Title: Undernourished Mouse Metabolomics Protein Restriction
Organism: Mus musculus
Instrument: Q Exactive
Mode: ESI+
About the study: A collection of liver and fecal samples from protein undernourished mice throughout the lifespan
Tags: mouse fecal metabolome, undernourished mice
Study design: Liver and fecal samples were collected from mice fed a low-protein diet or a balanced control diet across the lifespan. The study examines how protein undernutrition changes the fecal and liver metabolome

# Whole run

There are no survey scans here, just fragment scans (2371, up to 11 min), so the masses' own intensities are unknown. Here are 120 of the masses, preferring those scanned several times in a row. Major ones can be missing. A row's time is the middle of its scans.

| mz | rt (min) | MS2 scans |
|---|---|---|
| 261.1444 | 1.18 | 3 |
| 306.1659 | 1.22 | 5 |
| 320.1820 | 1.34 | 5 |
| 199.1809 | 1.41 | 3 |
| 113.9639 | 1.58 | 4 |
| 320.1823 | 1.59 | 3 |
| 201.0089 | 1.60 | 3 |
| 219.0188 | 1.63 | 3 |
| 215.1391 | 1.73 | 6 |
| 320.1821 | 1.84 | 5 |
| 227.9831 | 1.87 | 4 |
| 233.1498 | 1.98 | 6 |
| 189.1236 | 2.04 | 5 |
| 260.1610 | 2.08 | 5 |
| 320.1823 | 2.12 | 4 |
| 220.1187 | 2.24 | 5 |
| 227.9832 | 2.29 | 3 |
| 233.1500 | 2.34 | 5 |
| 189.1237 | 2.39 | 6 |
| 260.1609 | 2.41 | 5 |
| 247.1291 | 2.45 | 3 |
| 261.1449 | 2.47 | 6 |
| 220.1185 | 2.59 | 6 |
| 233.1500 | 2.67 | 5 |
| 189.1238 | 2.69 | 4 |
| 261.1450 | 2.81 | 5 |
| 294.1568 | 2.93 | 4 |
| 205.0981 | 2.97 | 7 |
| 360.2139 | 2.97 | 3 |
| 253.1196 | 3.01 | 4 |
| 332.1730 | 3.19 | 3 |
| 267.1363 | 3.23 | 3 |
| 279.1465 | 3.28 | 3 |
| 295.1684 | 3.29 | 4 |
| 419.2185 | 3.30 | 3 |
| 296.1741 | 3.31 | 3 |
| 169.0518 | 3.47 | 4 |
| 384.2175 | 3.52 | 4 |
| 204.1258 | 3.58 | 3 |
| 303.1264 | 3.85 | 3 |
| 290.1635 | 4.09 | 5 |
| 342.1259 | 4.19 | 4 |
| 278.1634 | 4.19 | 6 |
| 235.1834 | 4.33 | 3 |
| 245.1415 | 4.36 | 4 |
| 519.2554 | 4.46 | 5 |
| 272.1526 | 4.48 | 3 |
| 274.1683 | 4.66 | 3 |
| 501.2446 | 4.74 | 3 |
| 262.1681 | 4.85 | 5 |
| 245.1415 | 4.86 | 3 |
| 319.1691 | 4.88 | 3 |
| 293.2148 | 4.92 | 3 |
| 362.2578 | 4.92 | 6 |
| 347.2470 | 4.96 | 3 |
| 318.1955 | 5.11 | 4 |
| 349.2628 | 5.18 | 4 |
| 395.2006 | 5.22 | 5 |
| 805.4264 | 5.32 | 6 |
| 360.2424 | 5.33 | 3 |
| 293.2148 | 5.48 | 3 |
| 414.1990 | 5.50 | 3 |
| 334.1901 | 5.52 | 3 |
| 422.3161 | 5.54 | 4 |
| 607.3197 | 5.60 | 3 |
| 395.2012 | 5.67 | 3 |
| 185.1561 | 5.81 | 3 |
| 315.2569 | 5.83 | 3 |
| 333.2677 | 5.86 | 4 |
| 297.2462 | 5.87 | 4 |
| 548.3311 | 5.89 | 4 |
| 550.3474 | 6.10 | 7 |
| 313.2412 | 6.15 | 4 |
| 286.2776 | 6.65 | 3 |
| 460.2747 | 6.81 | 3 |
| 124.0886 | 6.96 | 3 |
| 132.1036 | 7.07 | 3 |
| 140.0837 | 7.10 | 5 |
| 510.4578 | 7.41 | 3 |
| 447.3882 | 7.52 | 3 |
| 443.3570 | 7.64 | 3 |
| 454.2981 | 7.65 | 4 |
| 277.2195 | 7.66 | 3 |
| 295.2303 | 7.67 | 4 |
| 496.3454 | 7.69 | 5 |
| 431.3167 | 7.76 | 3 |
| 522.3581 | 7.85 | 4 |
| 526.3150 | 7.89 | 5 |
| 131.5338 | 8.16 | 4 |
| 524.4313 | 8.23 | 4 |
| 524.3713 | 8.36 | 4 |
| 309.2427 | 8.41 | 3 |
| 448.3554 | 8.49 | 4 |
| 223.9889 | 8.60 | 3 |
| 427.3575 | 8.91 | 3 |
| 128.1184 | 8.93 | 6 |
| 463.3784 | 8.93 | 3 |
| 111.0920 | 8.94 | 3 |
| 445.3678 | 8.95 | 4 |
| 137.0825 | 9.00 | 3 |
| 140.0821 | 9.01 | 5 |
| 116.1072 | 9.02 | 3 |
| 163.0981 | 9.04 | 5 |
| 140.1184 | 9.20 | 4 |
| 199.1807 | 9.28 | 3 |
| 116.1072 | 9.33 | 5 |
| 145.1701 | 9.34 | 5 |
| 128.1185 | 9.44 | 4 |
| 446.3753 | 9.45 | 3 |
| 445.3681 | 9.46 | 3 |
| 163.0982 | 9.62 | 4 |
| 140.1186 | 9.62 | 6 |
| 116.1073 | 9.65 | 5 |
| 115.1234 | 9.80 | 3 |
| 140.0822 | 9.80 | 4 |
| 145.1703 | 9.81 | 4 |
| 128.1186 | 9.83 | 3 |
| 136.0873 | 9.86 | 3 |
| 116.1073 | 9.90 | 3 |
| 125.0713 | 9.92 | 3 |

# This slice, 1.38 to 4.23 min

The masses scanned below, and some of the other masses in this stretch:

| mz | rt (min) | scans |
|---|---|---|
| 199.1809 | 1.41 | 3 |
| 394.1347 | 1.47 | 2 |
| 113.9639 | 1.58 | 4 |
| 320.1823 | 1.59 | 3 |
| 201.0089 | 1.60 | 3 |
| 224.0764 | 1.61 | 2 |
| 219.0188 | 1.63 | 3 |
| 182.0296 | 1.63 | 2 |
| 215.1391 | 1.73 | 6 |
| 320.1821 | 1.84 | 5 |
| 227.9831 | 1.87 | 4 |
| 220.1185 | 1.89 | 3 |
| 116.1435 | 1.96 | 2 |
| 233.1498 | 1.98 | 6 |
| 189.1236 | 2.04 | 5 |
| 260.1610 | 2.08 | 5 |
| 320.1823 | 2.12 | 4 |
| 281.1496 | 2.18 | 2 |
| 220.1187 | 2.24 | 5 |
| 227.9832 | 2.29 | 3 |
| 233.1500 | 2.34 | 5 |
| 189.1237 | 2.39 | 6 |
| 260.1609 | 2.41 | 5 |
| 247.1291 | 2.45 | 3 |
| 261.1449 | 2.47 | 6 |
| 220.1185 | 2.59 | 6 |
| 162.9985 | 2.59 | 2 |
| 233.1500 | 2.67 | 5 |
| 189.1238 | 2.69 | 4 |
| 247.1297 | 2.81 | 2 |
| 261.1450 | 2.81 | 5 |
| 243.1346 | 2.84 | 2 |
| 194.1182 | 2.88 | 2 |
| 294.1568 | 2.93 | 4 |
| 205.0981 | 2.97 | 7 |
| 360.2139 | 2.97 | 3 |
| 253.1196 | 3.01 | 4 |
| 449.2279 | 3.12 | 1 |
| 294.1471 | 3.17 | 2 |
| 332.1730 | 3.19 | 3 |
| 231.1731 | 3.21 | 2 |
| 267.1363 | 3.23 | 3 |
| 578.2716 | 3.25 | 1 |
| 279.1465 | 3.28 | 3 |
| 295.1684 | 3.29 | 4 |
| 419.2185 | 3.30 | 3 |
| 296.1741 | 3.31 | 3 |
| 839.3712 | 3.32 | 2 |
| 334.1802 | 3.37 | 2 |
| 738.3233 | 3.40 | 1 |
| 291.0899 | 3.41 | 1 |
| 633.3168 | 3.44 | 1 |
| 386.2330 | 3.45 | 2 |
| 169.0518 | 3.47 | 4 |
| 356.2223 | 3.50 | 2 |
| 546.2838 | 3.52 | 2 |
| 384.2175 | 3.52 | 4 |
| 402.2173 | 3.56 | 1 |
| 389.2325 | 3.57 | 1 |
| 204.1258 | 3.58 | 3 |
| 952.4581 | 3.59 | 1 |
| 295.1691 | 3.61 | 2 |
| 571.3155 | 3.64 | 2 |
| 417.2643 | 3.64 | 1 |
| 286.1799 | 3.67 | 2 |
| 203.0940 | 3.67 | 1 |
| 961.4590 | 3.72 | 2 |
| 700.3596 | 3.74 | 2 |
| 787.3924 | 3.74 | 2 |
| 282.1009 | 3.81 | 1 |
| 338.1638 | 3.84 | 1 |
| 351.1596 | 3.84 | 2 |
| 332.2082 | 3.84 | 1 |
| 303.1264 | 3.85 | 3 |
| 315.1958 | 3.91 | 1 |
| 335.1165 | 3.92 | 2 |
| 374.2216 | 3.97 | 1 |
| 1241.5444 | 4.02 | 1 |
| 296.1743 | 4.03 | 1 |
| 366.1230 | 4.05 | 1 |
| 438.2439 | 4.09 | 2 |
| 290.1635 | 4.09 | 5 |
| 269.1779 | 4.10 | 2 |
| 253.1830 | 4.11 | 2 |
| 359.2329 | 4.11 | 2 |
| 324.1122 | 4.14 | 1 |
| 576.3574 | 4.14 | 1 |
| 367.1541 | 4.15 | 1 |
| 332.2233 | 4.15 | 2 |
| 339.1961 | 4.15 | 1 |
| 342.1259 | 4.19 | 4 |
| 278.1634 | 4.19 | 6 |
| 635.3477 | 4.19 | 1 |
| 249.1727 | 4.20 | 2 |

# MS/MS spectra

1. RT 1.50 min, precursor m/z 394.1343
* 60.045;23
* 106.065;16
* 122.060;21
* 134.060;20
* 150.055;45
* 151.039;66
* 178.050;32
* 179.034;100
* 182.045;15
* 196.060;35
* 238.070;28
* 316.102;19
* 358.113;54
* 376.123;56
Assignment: Tentatively CC(=O)NC1C(O)CC(O)(C(=O)O)OC1C(OC(C)=O)C(O)COC(C)=O or a related isomer (C15H23NO11, [M+H]+). Estimated probability 0.51.
Candidates for C15H23NO11 [M+H]+, with the chance of each:
- 0.35 CC(=O)NC1C(O)CC(O)(C(=O)O)OC1C(OC(C)=O)C(O)COC(C)=O
- 0.14 CC(=O)NC1C(O)CC(O)(C(=O)O)OC1C(O)C(COC(C)=O)OC(C)=O
- 0.06 CC(=O)NC(C(O)CC(=O)C(=O)O)C(O)C(OC(C)=O)C(O)COC(C)=O
- 0.04 CC(=O)NC(C(O)CC(=O)C(=O)O)C(O)C(O)C(COC(C)=O)OC(C)=O
- 0.41 not listed
Peak assignments:
- 60.045 C2H6NO+
- 106.065 C7H8N+
- 122.060 C7H8NO+
- 134.060 C8H8NO+
- 150.055 C8H8NO2+
- 151.039 C8H7O3+
- 178.050 C9H8NO3+
- 179.034 C9H7O4+
- 182.045 C8H8NO4+
- 196.060 C9H10NO4+
- 316.102 C13H18NO8+
- 358.113 C15H20NO9+
- 376.123 C15H22NO10+

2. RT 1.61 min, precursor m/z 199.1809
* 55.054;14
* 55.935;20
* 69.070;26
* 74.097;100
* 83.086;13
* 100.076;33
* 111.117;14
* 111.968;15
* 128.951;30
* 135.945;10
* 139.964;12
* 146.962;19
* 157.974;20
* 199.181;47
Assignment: Likely formula C11H22N2O ([M+H]+, ion C11H23N2O+). Estimated probability 0.95. Class: Organic carbonic acids and derivatives.
Peak assignments:
- 55.054 C4H7+
- 69.070 C5H9+
- 74.097 C4H12N+
- 83.086 C6H11+
- 100.076 C5H10NO+
- 111.117 C8H15+
- 199.181 precursor

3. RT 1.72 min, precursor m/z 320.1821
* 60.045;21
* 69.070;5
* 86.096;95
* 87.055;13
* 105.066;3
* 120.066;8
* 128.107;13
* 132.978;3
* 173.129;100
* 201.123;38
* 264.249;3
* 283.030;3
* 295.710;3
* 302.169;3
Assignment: Likely formula C13H25N3O6 ([M+H]+, ion C13H26N3O6+). Estimated probability 1.00. Class: Polypeptides.
Candidates for C13H25N3O6 [M+H]+, with the chance of each:
- 0.43 Ser-Ile-Thr, CCC(C)C(NC(=O)C(N)CO)C(=O)NC(C(=O)O)C(C)O
- 0.07 Ser-Leu-Thr, CC(C)CC(NC(=O)C(N)CO)C(=O)NC(C(=O)O)C(C)O
- 0.50 not listed
Peak assignments:
- 60.045 C2H6NO+
- 69.070 C5H9+
- 86.096 C5H12N+
- 87.055 C3H7N2O+
- 120.066 C4H10NO3+
- 128.107 C7H14NO+
- 173.129 C8H17N2O2+
- 201.123 C9H17N2O3+

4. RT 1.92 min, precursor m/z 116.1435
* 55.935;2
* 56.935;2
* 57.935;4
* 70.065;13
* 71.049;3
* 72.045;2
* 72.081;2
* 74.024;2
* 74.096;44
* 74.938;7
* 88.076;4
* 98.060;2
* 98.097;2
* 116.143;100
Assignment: Likely formula C7H17N ([M+H]+, ion C7H18N+). Estimated probability 0.94.
Candidates for C7H17N [M+H]+, with the chance of each:
- 0.09 N,N-diethylpropan-2-amine, CCN(CC)C(C)C
- 0.08 N-methyl-N-propan-2-ylpropan-2-amine, CC(C)N(C)C(C)C
- 0.06 CCCN(CC)CC
- 0.04 methanidyl(dipropyl)azanium, [CH2-][NH+](CCC)CCC
- 0.73 not listed
Peak assignments:
- 72.081 C4H10N+
- 74.096 C4H12N+
- 116.143 precursor

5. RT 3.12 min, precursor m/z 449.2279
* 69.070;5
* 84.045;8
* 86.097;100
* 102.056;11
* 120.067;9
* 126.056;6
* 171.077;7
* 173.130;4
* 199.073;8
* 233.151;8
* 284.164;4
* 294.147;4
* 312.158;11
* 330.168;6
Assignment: Small ions: 126.056 C6H8NO2+, 120.067 C4H10NO3+, 102.056 C4H8NO2+, 86.097 C5H12N+, 84.045 C4H6NO+. Often a marker: 86.097 (leucine or isoleucine immonium); isomers are possible. No confident formula. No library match.

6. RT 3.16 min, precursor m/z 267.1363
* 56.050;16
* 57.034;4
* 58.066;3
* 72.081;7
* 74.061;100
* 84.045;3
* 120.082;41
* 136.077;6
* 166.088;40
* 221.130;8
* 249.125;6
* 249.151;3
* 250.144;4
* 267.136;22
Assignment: [M+H]+ of H-Thr-Phe-OH (C13H18N2O4); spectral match. CC(O)C(N)C(=O)NC(Cc1ccccc1)C(=O)O.
Peak assignments:
- 56.050 C3H6N+
- 57.034 C3H5O+
- 58.066 C3H8N+
- 72.081 C4H10N+
- 74.061 C3H8NO+
- 84.045 C4H6NO+
- 120.082 C8H10N+ phenylalanine immonium
- 136.077 C8H10NO+
- 221.130 C12H17N2O2+
- 249.125 C13H17N2O3+
- 267.136 precursor

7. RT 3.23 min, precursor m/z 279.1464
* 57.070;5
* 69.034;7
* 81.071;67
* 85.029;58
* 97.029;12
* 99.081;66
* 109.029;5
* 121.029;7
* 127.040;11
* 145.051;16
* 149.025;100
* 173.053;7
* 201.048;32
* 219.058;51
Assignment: Likely formula C12H22O7 ([M+H]+, ion C12H23O7+). Estimated probability 0.99.
Candidates for C12H22O7 [M+H]+, with the chance of each:
- 0.14 OCC1OC(OC2CCC(O)CC2)C(O)C(O)C1O
- 0.09 OCC1OC(OC2CCCCC2O)C(O)C(O)C1O (in silico)
- 0.77 not listed
Peak assignments:
- 57.070 C4H9+
- 69.034 C4H5O+
- 81.071 C6H9+
- 85.029 C4H5O2+
- 97.029 C5H5O2+
- 99.081 C6H11O+
- 109.029 C6H5O2+
- 121.029 C7H5O2+
- 127.040 C6H7O3+
- 145.051 C6H9O4+
- 149.025 C8H5O3+

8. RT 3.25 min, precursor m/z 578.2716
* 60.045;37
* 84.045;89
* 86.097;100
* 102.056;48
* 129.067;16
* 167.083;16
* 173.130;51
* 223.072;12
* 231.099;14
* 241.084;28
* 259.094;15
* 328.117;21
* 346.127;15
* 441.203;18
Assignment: Likely formula C23H39N5O12 ([M+H]+, ion C23H40N5O12+). Estimated probability 0.88.
Candidates for C23H39N5O12 [M+H]+, with the chance of each:
- 0.10 CCC(C)C(NC(=O)C(CO)NC(=O)C(CCC(=O)O)NC(=O)C(N)CCC(=O)O)C(=O)NC(C(=O)O)C(C)O (in silico)
- 0.90 not listed
Peak assignments:
- 60.045 C2H6NO+
- 84.045 C4H6NO+
- 86.097 C5H12N+
- 102.056 C4H8NO2+
- 129.067 C5H9N2O2+
- 173.130 C8H17N2O2+
- 223.072 C10H11N2O4+
- 231.099 C9H15N2O5+
- 241.084 C13H11N3O2+•
- 259.094 C10H15N2O6+
- 328.117 C15H20O8+•
- 441.203 C22H27N5O5+•

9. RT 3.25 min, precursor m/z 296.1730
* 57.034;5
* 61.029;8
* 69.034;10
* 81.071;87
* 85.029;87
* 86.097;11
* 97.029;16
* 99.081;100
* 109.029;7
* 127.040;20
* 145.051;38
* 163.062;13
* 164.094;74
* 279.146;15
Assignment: Comes out with scan 7, and the two masses fit one molecule, C12H22O7, as [M+H]+ there and [M+NH4]+ here. That would make the ion C12H26NO7+.
Candidates for C12H22O7 [M+NH4]+, with the chance of each:
- 0.14 OCC1OC(OC2CCCCC2O)C(O)C(O)C1O (in silico)
- 0.10 OCC1OC(OC2CCC(O)CC2)C(O)C(O)C1O
- 0.76 not listed
Peak assignments:
- 57.034 C3H5O+
- 61.029 C2H5O2+
- 69.034 C4H5O+
- 81.071 C6H9+
- 85.029 C4H5O2+
- 97.029 C5H5O2+
- 99.081 C6H11O+
- 109.029 C6H5O2+
- 127.040 C6H7O3+
- 145.051 C6H9O4+
- 279.146 C12H23O7+

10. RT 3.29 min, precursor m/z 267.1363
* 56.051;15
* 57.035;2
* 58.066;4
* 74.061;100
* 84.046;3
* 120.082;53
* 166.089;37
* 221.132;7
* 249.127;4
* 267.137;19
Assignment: Level 2: H-Thr-Phe-OH | C13H18N2O4 | [M+H]+ | CC(O)C(N)C(=O)NC(Cc1ccccc1)C(=O)O.
Peak assignments:
- 56.051 C3H6N+
- 57.035 C3H5O+
- 58.066 C3H8N+
- 74.061 C3H8NO+
- 84.046 C4H6NO+

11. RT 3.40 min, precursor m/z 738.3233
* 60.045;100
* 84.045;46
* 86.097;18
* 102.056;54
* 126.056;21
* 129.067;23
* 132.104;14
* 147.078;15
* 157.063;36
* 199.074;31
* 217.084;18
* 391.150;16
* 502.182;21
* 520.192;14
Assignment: Small ions: 102.056 C4H8NO2+, 86.097 C5H12N+, 84.045 C4H6NO+, 60.045 C2H6NO+. Often a marker: 86.097 (leucine or isoleucine immonium), 84.045 (glutamate or glutamine fragment); isomers are possible. No confident formula. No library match.

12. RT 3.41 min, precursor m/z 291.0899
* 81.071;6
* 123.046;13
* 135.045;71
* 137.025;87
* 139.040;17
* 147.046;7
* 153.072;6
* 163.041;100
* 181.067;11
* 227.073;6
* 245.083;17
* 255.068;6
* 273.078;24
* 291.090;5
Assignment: Mass differences fit H2O to 273.078, CH2O2 to 245.083. Small ions: 81.071 C6H9+. No confident formula. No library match.

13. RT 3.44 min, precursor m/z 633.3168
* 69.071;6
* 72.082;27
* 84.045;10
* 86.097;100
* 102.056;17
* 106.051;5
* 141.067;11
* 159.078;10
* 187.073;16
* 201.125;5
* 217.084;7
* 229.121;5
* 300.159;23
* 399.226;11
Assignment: Small ions: 102.056 C4H8NO2+, 86.097 C5H12N+, 84.045 C4H6NO+, 72.082 C4H10N+, 69.071 C5H9+. Often a marker: 86.097 (leucine or isoleucine immonium); isomers are possible. No confident formula. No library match.

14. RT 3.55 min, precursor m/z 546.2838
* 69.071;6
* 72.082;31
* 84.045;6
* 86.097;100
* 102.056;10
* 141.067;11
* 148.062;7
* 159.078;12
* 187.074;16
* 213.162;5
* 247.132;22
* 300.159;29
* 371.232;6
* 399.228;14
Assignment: Small ions: 102.056 C4H8NO2+, 86.097 C5H12N+, 84.045 C4H6NO+, 72.082 C4H10N+, 69.071 C5H9+. Often a marker: 86.097 (leucine or isoleucine immonium); isomers are possible. Candidate ion formulas, none certain: C31H41NNaO6+, score 0.10. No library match.

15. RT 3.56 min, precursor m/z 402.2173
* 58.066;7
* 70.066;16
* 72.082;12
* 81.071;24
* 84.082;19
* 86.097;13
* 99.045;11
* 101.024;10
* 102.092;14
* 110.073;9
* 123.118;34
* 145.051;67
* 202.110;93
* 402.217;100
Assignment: Ion formula probably C20H28N5O4+. This scan alone may not settle the call. Estimated probability 0.74.
Candidates for C20H27N5O4 [M+H]+, with the chance of each:
- 0.06 CC(C)C(NC(=O)C(N)Cc1cnc[nH]1)C(=O)NC(Cc1ccccc1)C(=O)O
- 0.06 CC(C)C(NC(=O)C(Cc1ccccc1)NC(=O)C(N)Cc1cnc[nH]1)C(=O)O
- 0.03 CC(C)C(N)C(=O)NC(Cc1cnc[nH]1)C(=O)NC(Cc1ccccc1)C(=O)O
- 0.85 not listed
Peak assignments:
- 58.066 C3H8N+
- 70.066 C4H8N+
- 72.082 C4H10N+
- 81.071 C6H9+
- 84.082 C5H10N+
- 86.097 C5H12N+
- 101.024 C4H5O3+
- 102.092 C5H12NO+
- 145.051 C7H5N4+
- 202.110 C10H12N5+
- 402.217 precursor

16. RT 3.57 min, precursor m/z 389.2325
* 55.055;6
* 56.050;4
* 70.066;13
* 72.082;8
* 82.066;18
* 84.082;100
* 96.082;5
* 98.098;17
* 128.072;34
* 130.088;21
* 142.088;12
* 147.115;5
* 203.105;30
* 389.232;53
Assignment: Small ions: 84.082 C5H10N+, 82.066 C5H8N+, 72.082 C4H10N+, 70.066 C4H8N+, 55.055 C4H7+. Often a marker: 84.082 (lysine or pipecolate immonium); isomers are possible. No confident formula. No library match.

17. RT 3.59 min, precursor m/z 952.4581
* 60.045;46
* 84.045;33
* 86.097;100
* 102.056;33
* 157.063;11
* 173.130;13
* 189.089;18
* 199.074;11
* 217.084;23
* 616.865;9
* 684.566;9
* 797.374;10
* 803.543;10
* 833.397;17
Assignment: Small ions: 102.056 C4H8NO2+, 86.097 C5H12N+, 84.045 C4H6NO+, 60.045 C2H6NO+. Often a marker: 86.097 (leucine or isoleucine immonium), 84.045 (glutamate or glutamine fragment); isomers are possible. No confident formula. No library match.

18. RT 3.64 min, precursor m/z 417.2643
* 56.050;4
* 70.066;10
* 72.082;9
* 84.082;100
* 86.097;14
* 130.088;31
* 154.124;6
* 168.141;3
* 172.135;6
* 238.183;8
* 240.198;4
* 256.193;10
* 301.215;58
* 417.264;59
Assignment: Small ions: 86.097 C5H12N+, 84.082 C5H10N+, 72.082 C4H10N+, 70.066 C4H8N+. Often a marker: 84.082 (lysine or pipecolate immonium); isomers are possible. No confident formula. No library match.

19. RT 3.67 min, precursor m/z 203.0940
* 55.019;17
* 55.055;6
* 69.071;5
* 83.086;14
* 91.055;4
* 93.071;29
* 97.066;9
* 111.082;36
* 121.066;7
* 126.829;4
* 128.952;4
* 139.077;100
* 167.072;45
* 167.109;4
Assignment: Mass differences fit 2 H2O to 167.072, CH2O2 + H2O to 139.077. Small ions: 97.066 C6H9O+, 93.071 C7H9+, 83.086 C6H11+, 55.055 C4H7+, 55.019 C3H3O+. No confident formula. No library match.

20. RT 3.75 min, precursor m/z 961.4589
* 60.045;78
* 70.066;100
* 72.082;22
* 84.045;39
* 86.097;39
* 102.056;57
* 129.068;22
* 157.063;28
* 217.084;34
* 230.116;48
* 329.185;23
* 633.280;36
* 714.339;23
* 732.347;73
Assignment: Small ions: 102.056 C4H8NO2+, 86.097 C5H12N+, 84.045 C4H6NO+, 72.082 C4H10N+, 70.066 C4H8N+, 60.045 C2H6NO+. Often a marker: 86.097 (leucine or isoleucine immonium), 84.045 (glutamate or glutamine fragment), 70.066 (proline immonium); isomers are possible. No confident formula. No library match.

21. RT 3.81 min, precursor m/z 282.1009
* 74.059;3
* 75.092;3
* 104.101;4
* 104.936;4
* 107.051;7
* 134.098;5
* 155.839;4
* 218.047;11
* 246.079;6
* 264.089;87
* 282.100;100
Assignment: Mass differences fit H2O to 264.089. Candidate ion formulas, none certain: C13H17ClN3O2+, score 0.80; C12H17N3O3P+, score 0.16. The first would be C13H16ClN3O2 as [M+H]+. Under C13H17ClN3O2+: fragment formulas: 264.089 C13H15ClN3O+, 246.079 C13H13ClN3+, 218.047 C11H9ClN3+. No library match.

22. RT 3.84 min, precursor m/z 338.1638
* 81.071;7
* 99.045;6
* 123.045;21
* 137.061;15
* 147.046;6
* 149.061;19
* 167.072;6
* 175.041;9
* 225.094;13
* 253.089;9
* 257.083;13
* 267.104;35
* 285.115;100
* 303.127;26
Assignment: Ion formula probably C14H28NO6S+. The call may need more than this one scan. Estimated probability 0.53.
Peak assignments:
- 81.071 C6H9+
- 99.045 C5H7O2+
- 225.094 C12H17O2S+
- 253.089 C13H17O3S+
- 257.083 C12H17O4S+
- 267.104 C14H19O3S+
- 285.115 C14H21O4S+
- 303.127 C14H23O5S+

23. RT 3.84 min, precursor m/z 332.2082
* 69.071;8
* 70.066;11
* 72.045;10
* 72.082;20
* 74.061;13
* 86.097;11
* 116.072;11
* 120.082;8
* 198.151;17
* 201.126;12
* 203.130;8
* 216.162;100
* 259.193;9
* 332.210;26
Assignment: Small ions: 86.097 C5H12N+, 74.061 C3H8NO+, 72.082 C4H10N+, 72.045 C3H6NO+, 70.066 C4H8N+, 69.071 C5H9+. No confident formula. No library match.

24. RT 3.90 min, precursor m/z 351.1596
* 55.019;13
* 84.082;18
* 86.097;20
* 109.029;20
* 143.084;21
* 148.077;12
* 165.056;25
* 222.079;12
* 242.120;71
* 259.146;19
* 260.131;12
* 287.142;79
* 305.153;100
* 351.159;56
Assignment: Mass differences fit CH2O2 to 305.153, CH2O2 + H2O to 287.142. Small ions: 109.029 C6H5O2+, 86.097 C5H12N+, 84.082 C5H10N+, 55.019 C3H3O+. Often a marker: 86.097 (leucine or isoleucine immonium), 84.082 (lysine or pipecolate immonium); isomers are possible. No confident formula. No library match.

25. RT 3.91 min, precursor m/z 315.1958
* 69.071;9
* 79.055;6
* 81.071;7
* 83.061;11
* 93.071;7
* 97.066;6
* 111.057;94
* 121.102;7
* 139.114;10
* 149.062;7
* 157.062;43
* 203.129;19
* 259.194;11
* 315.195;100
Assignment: Small ions: 121.102 C9H13+, 97.066 C6H9O+, 93.071 C7H9+, 83.061 C4H7N2+, 81.071 C6H9+, 79.055 C6H7+, 69.071 C5H9+. No confident formula. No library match.

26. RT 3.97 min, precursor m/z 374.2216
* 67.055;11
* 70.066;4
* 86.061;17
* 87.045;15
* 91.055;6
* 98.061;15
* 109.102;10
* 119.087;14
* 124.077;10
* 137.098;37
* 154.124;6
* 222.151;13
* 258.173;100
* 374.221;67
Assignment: Small ions: 98.061 C5H8NO+, 91.055 C7H7+, 87.045 C4H7O2+, 86.061 C4H8NO+, 67.055 C5H7+. No confident formula. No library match.

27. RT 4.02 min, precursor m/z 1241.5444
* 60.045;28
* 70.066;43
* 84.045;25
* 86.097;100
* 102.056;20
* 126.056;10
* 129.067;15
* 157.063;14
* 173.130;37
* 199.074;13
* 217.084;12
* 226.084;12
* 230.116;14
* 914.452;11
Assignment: Small ions: 86.097 C5H12N+, 84.045 C4H6NO+, 70.066 C4H8N+, 60.045 C2H6NO+. Often a marker: 86.097 (leucine or isoleucine immonium), 84.045 (glutamate or glutamine fragment), 70.066 (proline immonium); isomers are possible. No confident formula. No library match.

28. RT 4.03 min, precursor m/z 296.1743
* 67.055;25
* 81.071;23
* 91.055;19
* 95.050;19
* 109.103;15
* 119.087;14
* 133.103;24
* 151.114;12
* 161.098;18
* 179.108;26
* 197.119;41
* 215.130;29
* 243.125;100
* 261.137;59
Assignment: Mass differences fit H2O + NH3 to 261.137. Small ions: 95.050 C6H7O+, 91.055 C7H7+, 81.071 C6H9+, 67.055 C5H7+. Often a marker: 91.055 (benzyl or tropylium); isomers are possible. No confident formula. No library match.

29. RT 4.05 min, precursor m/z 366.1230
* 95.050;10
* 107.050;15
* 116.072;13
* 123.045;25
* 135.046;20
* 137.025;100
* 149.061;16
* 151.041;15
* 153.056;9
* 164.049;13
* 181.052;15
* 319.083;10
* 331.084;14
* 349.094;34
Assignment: Mass differences fit H2O + NH3 to 331.084. Small ions: 153.056 C8H9O3+, 116.072 C5H10NO2+, 107.050 C7H7O+, 95.050 C6H7O+. Candidate ion formulas, none certain: C17H21ClN3O4+, score 0.09. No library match.

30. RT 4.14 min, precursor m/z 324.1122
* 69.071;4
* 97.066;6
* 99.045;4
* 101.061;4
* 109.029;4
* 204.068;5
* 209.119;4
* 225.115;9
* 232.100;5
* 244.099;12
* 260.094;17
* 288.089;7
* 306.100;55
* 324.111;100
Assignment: Mass differences fit H2O to 306.100. Candidate ion formulas, none certain: C12H22NO7S+, score 0.59. The first would be C12H21NO7S as [M+H]+. Under C12H22NO7S+: fragments: 306.100 C12H20NO6S+, 288.089 C12H18NO5S+, 260.094 C11H18NO4S+, 244.099 C11H18NO3S+, 232.100 C10H18NO3S+, 225.115 C9H21O4S+, 209.119 C9H21O3S+, 204.068 C8H14NO3S+, 109.029 C6H5O2+, 99.045 C5H7O2+, 97.066 C6H9O+, 69.071 C5H9+. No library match.

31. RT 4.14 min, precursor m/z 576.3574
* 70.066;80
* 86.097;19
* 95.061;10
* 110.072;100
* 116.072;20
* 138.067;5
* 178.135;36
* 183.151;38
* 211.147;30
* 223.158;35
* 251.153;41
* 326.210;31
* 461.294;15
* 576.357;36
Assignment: Small ions: 116.072 C5H10NO2+, 95.061 C5H7N2+, 86.097 C5H12N+, 70.066 C4H8N+. Often a marker: 86.097 (leucine or isoleucine immonium), 70.066 (proline immonium); isomers are possible. No confident formula. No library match.

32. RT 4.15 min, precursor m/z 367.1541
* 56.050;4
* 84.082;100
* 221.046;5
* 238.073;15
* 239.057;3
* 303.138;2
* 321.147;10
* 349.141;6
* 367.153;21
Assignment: Ion formula probably C17H24ClN4O3+. Estimated probability 0.64.
Peak assignments:
- 84.082 C5H10N+
- 221.046 C11H10ClN2O+
- 238.073 C11H13ClN3O+
- 321.147 C16H22ClN4O+
- 349.141 C17H22ClN4O2+
- 367.153 precursor

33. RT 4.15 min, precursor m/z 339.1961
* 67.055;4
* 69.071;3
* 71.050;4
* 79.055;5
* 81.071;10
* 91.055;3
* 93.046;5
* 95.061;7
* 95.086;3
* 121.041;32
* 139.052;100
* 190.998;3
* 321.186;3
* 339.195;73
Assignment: Ion formula probably C22H27O3+. The call may need more than this one scan. Much of the strong signal is not assigned to this ion.

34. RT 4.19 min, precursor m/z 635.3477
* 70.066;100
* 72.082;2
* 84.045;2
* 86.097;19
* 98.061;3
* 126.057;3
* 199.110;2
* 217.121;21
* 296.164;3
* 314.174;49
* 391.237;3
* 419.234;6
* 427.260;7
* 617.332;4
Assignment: Small ions: 86.097 C5H12N+, 70.066 C4H8N+. Often a marker: 86.097 (leucine or isoleucine immonium), 70.066 (proline immonium); isomers are possible. No confident formula. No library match.

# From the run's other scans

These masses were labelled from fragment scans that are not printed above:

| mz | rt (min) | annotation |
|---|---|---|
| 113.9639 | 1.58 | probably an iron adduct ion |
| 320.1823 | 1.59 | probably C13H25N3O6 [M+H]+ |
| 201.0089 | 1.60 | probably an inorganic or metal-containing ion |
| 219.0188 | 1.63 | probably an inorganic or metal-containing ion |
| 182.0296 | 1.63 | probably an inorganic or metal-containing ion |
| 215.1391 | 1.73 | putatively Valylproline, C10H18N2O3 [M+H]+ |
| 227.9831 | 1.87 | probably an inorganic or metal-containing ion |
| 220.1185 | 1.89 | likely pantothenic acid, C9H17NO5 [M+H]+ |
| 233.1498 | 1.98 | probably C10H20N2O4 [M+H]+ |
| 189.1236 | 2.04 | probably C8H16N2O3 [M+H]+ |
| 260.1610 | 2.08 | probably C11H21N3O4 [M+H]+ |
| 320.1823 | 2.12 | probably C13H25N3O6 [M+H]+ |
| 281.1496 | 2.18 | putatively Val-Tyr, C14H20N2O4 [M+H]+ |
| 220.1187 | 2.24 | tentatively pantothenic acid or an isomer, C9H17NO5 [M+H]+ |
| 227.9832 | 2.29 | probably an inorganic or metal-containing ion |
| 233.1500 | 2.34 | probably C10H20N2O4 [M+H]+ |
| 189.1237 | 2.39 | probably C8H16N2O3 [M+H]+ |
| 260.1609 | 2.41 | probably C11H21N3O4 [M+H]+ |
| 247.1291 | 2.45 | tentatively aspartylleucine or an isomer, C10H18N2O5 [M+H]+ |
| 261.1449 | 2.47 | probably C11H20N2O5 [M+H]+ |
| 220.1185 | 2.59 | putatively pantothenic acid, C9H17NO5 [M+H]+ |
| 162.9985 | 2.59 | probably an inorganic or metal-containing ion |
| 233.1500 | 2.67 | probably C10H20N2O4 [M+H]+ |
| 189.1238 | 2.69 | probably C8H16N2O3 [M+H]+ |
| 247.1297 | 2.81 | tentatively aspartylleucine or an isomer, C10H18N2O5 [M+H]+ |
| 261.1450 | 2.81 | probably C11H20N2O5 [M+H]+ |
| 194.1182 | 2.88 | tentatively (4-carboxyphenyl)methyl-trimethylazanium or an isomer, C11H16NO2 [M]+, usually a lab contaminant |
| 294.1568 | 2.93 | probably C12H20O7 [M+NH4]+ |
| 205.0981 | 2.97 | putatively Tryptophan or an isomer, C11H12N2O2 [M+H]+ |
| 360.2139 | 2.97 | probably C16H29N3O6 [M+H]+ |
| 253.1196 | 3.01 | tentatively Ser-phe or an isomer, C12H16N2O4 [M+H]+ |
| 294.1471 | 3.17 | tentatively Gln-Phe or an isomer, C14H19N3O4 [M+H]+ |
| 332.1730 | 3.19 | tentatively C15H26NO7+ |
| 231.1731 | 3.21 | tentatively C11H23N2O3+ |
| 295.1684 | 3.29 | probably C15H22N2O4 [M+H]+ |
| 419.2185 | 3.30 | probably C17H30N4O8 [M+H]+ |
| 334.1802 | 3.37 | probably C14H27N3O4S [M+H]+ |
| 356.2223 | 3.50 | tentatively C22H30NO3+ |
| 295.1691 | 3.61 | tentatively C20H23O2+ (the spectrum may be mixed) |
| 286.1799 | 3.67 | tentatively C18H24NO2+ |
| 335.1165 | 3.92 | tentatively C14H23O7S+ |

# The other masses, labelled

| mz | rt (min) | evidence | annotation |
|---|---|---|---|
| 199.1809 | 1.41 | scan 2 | probably C11H22N2O [M+H]+ |
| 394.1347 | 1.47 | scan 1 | tentatively CC(=O)NC1C(O)CC(O)(C(=O)O)OC1C(OC(C)=O)C(O)COC(C)=O or an isomer, C15H23NO11 [M+H]+ |
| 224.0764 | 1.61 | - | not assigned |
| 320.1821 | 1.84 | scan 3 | probably C13H25N3O6 [M+H]+ |
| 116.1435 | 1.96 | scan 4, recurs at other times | probably C7H17N [M+H]+ (perhaps background, or a peak's tail) |
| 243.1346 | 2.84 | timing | probably [M+H-H2O]+ of the molecule that gives 261.1450 (C11H20N2O5) |
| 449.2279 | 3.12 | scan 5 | not assigned |
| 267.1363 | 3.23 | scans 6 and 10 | putatively H-Thr-Phe-OH, C13H18N2O4 [M+H]+ |
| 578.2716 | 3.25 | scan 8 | probably C23H39N5O12 [M+H]+ |
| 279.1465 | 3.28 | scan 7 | probably C12H22O7 [M+H]+ |
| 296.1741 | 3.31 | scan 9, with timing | probably [M+NH4]+ of the molecule that gives 279.1465 (C12H22O7) |
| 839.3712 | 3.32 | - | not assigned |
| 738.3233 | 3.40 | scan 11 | not assigned |
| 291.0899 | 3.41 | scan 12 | not assigned |
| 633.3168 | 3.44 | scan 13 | not assigned |
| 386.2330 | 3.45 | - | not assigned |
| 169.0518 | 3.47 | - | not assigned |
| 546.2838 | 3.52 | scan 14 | not assigned |
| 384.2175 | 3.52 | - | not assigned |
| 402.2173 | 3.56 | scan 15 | tentatively C20H28N5O4+ |
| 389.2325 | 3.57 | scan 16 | not assigned |
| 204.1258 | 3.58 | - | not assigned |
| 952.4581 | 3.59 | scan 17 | not assigned |
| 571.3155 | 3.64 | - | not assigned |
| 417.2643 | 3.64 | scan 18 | not assigned |
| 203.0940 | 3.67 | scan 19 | not assigned |
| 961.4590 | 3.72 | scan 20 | not assigned |
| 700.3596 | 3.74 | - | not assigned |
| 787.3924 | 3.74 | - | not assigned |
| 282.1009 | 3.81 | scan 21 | not assigned |
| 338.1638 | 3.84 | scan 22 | tentatively C14H28NO6S+ |
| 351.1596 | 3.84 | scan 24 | not assigned |
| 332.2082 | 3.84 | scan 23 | not assigned |
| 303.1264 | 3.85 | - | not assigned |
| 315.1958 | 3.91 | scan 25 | not assigned |
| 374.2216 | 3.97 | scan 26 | not assigned |
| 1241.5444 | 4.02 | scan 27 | not assigned |
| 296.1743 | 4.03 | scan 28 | not assigned |
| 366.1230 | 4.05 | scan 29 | not assigned |
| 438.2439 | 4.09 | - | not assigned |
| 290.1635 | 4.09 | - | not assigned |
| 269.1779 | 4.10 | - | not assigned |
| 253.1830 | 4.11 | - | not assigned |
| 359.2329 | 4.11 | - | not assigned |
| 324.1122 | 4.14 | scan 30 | not assigned |
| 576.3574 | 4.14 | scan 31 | not assigned |
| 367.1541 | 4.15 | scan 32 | tentatively C17H24ClN4O3+ |
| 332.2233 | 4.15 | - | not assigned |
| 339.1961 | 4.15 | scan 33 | tentatively C22H27O3+ (the spectrum may be mixed) |
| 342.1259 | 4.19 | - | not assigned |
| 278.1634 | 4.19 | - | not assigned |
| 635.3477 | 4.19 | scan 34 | not assigned |
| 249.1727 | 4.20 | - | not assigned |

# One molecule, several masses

- At 2.81 min, 2 masses probably come from one molecule, C11H20N2O5: 261.1450 [M+H]+ and 243.1346 [M+H-H2O]+.
- At 3.28 min, 2 masses probably come from one molecule, C12H22O7: 279.1465 [M+H]+ and 296.1741 [M+NH4]+.